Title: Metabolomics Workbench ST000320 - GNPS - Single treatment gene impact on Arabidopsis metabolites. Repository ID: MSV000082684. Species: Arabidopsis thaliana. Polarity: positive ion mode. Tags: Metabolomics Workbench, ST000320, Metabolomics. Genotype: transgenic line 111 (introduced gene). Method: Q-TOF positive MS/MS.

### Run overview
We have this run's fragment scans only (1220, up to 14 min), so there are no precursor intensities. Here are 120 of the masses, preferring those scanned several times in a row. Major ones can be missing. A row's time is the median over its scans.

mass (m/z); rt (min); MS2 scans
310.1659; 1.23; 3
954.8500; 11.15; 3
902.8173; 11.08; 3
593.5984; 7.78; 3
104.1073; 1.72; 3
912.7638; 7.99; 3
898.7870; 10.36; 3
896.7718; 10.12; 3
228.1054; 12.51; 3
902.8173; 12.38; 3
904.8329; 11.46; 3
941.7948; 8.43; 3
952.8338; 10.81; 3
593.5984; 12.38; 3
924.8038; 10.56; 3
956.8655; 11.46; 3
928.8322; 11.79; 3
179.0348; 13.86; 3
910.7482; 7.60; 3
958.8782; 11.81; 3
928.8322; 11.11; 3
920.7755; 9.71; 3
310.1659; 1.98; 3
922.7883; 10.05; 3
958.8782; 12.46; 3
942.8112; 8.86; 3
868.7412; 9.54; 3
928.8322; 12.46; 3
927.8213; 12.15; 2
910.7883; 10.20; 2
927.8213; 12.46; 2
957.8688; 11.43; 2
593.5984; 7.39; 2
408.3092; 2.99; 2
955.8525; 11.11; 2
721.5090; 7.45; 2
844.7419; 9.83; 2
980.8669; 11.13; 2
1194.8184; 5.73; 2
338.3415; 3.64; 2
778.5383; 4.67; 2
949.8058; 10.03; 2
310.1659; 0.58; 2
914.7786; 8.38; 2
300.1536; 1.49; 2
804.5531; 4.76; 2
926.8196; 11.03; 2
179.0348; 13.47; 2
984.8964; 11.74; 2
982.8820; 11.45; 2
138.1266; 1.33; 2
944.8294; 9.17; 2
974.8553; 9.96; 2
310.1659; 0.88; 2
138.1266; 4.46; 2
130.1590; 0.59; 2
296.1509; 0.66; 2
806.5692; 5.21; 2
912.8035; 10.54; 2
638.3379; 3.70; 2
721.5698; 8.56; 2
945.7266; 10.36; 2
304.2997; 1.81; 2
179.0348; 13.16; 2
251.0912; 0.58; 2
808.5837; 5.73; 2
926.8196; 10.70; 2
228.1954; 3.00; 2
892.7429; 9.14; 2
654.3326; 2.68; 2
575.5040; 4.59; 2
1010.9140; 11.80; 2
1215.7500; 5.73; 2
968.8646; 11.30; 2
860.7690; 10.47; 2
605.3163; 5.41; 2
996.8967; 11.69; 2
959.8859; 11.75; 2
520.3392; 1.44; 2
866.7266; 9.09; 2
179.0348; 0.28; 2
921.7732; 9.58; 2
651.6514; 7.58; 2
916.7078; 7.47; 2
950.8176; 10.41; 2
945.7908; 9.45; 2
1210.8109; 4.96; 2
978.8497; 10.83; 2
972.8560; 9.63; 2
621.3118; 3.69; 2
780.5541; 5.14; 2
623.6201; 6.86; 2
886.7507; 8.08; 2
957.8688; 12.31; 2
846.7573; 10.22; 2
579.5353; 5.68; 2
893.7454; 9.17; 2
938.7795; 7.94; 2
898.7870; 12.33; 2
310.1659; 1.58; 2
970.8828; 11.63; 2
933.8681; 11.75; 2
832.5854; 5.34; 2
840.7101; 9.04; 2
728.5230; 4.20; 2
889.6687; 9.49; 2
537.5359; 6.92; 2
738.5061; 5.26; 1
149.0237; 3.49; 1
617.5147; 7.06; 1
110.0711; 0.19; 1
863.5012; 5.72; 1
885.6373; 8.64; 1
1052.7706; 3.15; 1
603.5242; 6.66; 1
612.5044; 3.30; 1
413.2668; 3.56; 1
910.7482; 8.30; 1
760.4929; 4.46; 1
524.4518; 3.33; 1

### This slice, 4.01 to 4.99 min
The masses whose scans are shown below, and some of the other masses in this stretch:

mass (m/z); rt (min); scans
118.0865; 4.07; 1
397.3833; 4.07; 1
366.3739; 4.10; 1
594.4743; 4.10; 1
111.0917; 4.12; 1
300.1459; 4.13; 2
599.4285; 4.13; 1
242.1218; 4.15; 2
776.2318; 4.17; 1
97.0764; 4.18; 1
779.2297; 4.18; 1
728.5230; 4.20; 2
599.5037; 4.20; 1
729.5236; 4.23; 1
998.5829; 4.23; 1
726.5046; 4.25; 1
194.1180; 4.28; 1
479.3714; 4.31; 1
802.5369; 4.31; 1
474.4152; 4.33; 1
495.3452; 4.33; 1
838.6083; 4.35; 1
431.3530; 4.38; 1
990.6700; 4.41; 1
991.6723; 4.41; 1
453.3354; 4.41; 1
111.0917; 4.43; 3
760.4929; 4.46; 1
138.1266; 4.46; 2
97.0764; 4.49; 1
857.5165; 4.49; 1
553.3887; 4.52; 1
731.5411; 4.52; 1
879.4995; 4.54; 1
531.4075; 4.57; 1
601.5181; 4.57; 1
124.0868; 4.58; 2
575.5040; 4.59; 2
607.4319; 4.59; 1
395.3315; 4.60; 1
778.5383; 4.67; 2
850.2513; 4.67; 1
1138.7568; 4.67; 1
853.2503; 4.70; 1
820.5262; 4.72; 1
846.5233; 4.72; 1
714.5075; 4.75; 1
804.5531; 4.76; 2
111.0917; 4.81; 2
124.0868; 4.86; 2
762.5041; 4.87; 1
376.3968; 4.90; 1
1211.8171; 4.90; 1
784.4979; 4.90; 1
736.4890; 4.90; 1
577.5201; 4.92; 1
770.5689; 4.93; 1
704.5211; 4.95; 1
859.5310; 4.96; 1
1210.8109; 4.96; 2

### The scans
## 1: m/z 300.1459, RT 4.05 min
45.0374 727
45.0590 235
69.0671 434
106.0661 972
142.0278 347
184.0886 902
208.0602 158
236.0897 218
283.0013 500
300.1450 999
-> Low-mass fragments fit 106.0661 C7H8N+. No formula scored well. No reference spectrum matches.

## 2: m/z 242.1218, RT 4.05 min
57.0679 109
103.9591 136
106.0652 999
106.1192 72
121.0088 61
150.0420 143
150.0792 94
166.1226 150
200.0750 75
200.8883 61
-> Low-mass fragments fit 106.0652 C7H8N+. Tentative formulas, best first: C12H20NO2S+ 0.09. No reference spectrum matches.

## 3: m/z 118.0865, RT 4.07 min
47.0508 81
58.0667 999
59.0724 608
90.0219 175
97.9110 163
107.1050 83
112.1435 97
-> Ion formula C5H12NO2+; adduct and structure open. This scan alone may not settle the call. Much of the strong signal is not assigned to this ion.

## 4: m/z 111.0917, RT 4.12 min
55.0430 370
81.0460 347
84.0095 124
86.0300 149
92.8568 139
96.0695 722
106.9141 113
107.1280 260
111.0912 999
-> Ion formula probably C6H11N2+. This scan alone may not settle the call.

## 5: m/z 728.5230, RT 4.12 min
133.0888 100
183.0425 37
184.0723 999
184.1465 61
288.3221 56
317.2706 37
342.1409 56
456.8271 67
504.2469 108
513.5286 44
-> Fragments are those of a phosphatidylcholine. Mass fits PC 32:3, C40H74NO8P, as [M+H]+. Sum composition; the individual chains are not resolved.

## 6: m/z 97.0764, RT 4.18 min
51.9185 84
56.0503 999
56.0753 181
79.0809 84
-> Ion formula C5H9N2+; adduct and structure open. (p = 0.97).
Assigned peaks: 56.0503: C3H6N+

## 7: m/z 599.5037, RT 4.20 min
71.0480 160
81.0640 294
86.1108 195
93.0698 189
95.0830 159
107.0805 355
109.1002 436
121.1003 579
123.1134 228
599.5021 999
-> Ion formula probably C39H67O4+.

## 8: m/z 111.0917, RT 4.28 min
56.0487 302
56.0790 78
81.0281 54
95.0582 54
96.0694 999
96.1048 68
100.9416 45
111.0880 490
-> Ion formula C6H11N2+; adduct and structure open. This scan alone may not settle the call.

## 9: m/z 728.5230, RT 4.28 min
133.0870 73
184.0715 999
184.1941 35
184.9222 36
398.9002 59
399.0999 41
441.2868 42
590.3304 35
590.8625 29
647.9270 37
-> Ion formula probably C40H75NO8P+. This scan alone may not settle the call.

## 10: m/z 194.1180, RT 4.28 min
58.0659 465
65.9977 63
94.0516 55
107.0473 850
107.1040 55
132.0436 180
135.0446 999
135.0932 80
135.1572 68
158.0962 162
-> Ion formula C11H16NO2+; adduct and structure open. (p = 1.00).
Assigned peaks: 158.0962: C11H12N+ | 135.0446: C8H7O2+ | 132.0436: C8H6NO+ | 65.9977: C3NO+ | 58.0659: C3H8N+

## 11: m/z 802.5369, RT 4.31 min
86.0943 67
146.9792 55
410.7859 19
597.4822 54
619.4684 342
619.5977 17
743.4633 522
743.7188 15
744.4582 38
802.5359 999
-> Ion C44H78NNaO8P+, likely [M+Na]+ of C44H78NO8P; structure open. (p = 0.93). Likely class: Glycerophospholipids.
Assigned peaks: 802.5359: precursor | 744.4582: C40H68NNaO8P+ | 743.4633: C41H69NaO8P+

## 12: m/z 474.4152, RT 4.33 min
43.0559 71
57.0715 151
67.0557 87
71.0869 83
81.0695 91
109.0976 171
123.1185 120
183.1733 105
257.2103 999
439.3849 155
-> Low-mass fragments fit 81.0695 C6H9+. Tentative formulas, best first: C27H56NO5+ 0.29. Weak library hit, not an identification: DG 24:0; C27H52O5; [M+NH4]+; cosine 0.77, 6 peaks.

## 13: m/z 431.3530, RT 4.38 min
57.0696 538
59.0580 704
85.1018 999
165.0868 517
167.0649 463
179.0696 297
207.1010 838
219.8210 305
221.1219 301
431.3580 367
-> Ion formula probably C28H47O3+.

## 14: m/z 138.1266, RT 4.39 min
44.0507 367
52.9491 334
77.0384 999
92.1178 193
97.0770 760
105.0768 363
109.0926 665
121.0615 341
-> No formula scored well. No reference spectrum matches.

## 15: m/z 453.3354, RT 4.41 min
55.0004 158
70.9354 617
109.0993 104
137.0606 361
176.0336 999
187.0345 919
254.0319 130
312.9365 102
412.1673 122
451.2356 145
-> Ion formula probably C28H46NaO3+. Another ion of the same compound would help confirm this. Much of the strong signal is not assigned to this ion.

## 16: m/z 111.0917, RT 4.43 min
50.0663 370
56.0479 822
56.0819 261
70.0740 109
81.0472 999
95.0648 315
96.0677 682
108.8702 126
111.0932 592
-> Ion formula C6H11N2+; adduct and structure open. Much of the strong signal is not assigned to this ion.

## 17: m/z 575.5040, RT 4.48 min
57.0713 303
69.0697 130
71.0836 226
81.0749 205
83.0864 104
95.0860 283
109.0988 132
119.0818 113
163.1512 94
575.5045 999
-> Ion formula probably C37H67O4+. This spectrum alone may not be enough to confirm it.

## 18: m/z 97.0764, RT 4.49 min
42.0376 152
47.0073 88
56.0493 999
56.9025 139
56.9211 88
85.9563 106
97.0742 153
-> Ion formula C5H9N2+; adduct and structure open. (p = 0.97).
Assigned peaks: 56.0493: C3H6N+

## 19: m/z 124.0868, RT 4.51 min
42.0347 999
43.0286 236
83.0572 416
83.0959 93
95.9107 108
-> Ion formula C6H10N3+; adduct and structure open. (p = 1.00). Likely class: Organonitrogen compounds.
Assigned peaks: 42.0347: C2H4N+

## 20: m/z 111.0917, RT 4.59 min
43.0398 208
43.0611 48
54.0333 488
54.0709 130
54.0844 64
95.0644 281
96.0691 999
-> Ion formula C6H11N2+; adduct and structure open. (p = 0.99).
Assigned peaks: 54.0333: C3H4N+

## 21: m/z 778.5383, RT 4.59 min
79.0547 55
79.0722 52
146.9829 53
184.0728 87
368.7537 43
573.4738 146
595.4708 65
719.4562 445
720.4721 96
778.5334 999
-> Ion formula probably C42H78NNaO8P+.

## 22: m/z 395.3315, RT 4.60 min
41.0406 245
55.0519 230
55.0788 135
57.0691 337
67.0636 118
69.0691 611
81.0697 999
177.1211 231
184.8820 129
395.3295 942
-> Tentative formulas, best first: C28H43O+ 0.51. Under C28H43O+: peaks explained: 81.0697 C6H9+, 69.0691 C5H9+, 57.0691 C4H9+. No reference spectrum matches.

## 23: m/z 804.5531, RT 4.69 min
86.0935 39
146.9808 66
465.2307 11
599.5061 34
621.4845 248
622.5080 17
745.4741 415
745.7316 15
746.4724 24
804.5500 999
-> Ion C44H80NNaO8P+, likely [M+Na]+ of C44H80NO8P; structure open. (p = 0.72).
Assigned peaks: 804.5500: precursor | 746.4724: C40H70NNaO8P+ | 745.4741: C41H71NaO8P+ | 599.5061: C39H67O4+

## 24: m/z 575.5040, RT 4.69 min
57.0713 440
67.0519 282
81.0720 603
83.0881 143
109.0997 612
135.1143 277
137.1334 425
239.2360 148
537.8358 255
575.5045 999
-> Ion formula probably C37H67O4+.

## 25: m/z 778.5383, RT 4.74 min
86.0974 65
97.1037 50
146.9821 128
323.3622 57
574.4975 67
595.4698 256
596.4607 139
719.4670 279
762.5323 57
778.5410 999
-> Ion C42H78NNaO8P+, likely [M+Na]+ of C42H78NO8P; structure open. (p = 0.82). Likely class: Glycerophospholipids.
Assigned peaks: 778.5410: precursor | 719.4670: C39H69NaO8P+ | 146.9821: C2H5NaO4P+ | 86.0974: C5H12N+

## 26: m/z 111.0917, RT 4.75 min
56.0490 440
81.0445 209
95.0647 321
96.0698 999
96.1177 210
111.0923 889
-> Ion formula C6H11N2+; adduct and structure open.

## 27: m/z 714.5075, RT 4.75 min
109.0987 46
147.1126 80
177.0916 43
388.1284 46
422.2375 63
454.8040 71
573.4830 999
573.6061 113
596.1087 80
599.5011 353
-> Probably PE 34:3, C39H72NO8P, as [M+H]+. (p = 0.74).
Assigned peaks: 177.0916: C11H13O2+

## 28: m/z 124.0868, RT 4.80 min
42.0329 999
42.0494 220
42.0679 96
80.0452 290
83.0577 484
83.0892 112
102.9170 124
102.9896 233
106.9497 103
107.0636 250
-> Ion formula C6H10N3+; adduct and structure open. This scan alone may not settle the call. Much of the strong signal is not assigned to this ion.

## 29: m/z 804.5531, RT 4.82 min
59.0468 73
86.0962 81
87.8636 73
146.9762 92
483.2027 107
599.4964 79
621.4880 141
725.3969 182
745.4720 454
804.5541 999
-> Ion formula C44H80NNaO8P+; adduct and structure open.

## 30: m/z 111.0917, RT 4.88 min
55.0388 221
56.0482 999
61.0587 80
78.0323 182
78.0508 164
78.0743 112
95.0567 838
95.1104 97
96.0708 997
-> Ion formula C6H11N2+; adduct and structure open. This scan alone may not settle the call. Much of the strong signal is not assigned to this ion.

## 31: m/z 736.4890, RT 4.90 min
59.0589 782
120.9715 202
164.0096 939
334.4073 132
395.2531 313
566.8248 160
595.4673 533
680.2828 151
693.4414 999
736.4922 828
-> Ion formula probably C39H72NNaO8P+.

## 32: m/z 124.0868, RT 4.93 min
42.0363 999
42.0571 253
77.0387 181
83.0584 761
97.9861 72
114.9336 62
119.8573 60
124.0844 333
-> Ion formula probably C6H10N3+. Much of the strong signal is not assigned to this ion.

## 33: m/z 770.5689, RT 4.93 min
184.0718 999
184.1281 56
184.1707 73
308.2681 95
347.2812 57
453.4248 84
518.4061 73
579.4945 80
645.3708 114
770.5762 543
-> Ion formula probably C43H81NO8P+.

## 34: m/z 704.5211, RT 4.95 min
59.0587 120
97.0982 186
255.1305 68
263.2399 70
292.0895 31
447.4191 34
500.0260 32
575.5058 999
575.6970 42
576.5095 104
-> Ion C38H75NO8P+, likely [M+NH4]+ of C38H71O8P; structure open. (p = 0.87).
Assigned peaks: 575.5058: C37H67O4+

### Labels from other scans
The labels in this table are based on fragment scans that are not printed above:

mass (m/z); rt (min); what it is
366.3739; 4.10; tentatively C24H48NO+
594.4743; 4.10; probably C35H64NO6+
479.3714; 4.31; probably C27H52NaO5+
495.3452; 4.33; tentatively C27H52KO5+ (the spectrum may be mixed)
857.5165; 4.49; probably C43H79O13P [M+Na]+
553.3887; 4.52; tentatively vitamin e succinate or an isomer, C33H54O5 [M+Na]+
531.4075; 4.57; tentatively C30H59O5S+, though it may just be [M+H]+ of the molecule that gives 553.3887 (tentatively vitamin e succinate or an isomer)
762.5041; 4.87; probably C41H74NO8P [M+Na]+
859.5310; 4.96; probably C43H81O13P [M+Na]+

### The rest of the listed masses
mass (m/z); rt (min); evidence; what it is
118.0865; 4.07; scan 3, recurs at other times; probably C5H12NO2+ (the spectrum may be mixed) (perhaps background, or a peak's tail)
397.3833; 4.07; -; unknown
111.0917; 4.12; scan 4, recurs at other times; tentatively C6H11N2+ (perhaps background, or a peak's tail)
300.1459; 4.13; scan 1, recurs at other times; unknown (perhaps background, or a peak's tail)
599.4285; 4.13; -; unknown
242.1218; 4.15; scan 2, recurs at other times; unknown (perhaps background, or a peak's tail)
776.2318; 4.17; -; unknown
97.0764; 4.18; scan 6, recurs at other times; C5H9N2+ (perhaps background, or a peak's tail)
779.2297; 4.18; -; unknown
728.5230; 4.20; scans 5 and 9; PC 32:3, C40H74NO8P [M+H]+
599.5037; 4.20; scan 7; tentatively C39H67O4+
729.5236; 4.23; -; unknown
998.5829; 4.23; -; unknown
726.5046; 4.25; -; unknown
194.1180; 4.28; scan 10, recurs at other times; C11H16NO2+ (perhaps background, or a peak's tail)
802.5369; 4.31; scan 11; probably C44H78NO8P [M+Na]+
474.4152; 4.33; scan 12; unknown
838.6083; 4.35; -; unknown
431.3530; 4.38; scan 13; tentatively C28H47O3+
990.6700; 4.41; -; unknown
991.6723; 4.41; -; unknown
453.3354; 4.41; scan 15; tentatively C28H46NaO3+ (the spectrum may be mixed)
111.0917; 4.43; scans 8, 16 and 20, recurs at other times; probably C6H11N2+ (perhaps background, or a peak's tail)
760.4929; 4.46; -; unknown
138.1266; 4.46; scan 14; unknown
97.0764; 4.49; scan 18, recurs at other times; C5H9N2+ (perhaps background, or a peak's tail)
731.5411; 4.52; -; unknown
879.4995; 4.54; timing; probably [M+2Na-H]+ of the molecule that gives 857.5165 (C43H79O13P)
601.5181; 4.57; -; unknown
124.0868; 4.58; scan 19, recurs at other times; C6H10N3+ (perhaps background, or a peak's tail)
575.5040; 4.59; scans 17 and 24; tentatively C37H67O4+
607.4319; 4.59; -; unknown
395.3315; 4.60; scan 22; unknown
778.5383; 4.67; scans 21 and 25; probably C42H78NO8P [M+Na]+
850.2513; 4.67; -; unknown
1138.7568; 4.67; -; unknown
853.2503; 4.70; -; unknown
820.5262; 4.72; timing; probably [M+K]+ of the molecule that gives 804.5531 (C44H80NO8P)
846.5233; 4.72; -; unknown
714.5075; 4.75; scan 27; likely PE 34:3, C39H72NO8P [M+H]+
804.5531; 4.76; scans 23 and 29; probably C44H80NO8P [M+Na]+
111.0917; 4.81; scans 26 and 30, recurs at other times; probably C6H11N2+ (perhaps background, or a peak's tail)
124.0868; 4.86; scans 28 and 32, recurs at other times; probably C6H10N3+ (the spectrum may be mixed) (perhaps background, or a peak's tail)
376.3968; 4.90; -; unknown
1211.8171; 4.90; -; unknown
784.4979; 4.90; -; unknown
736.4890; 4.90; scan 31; tentatively C39H72NNaO8P+
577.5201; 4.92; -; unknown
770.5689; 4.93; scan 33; tentatively C43H81NO8P+
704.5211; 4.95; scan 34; probably C38H71O8P [M+NH4]+
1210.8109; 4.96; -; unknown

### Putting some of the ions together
- At 4.49 min, 2 masses probably come from one molecule, C43H79O13P: 857.5165 [M+Na]+ and 879.4995 [M+2Na-H]+.
- At 4.76 min, 2 masses probably come from one molecule, C44H80NO8P: 804.5531 [M+Na]+ and 820.5262 [M+K]+.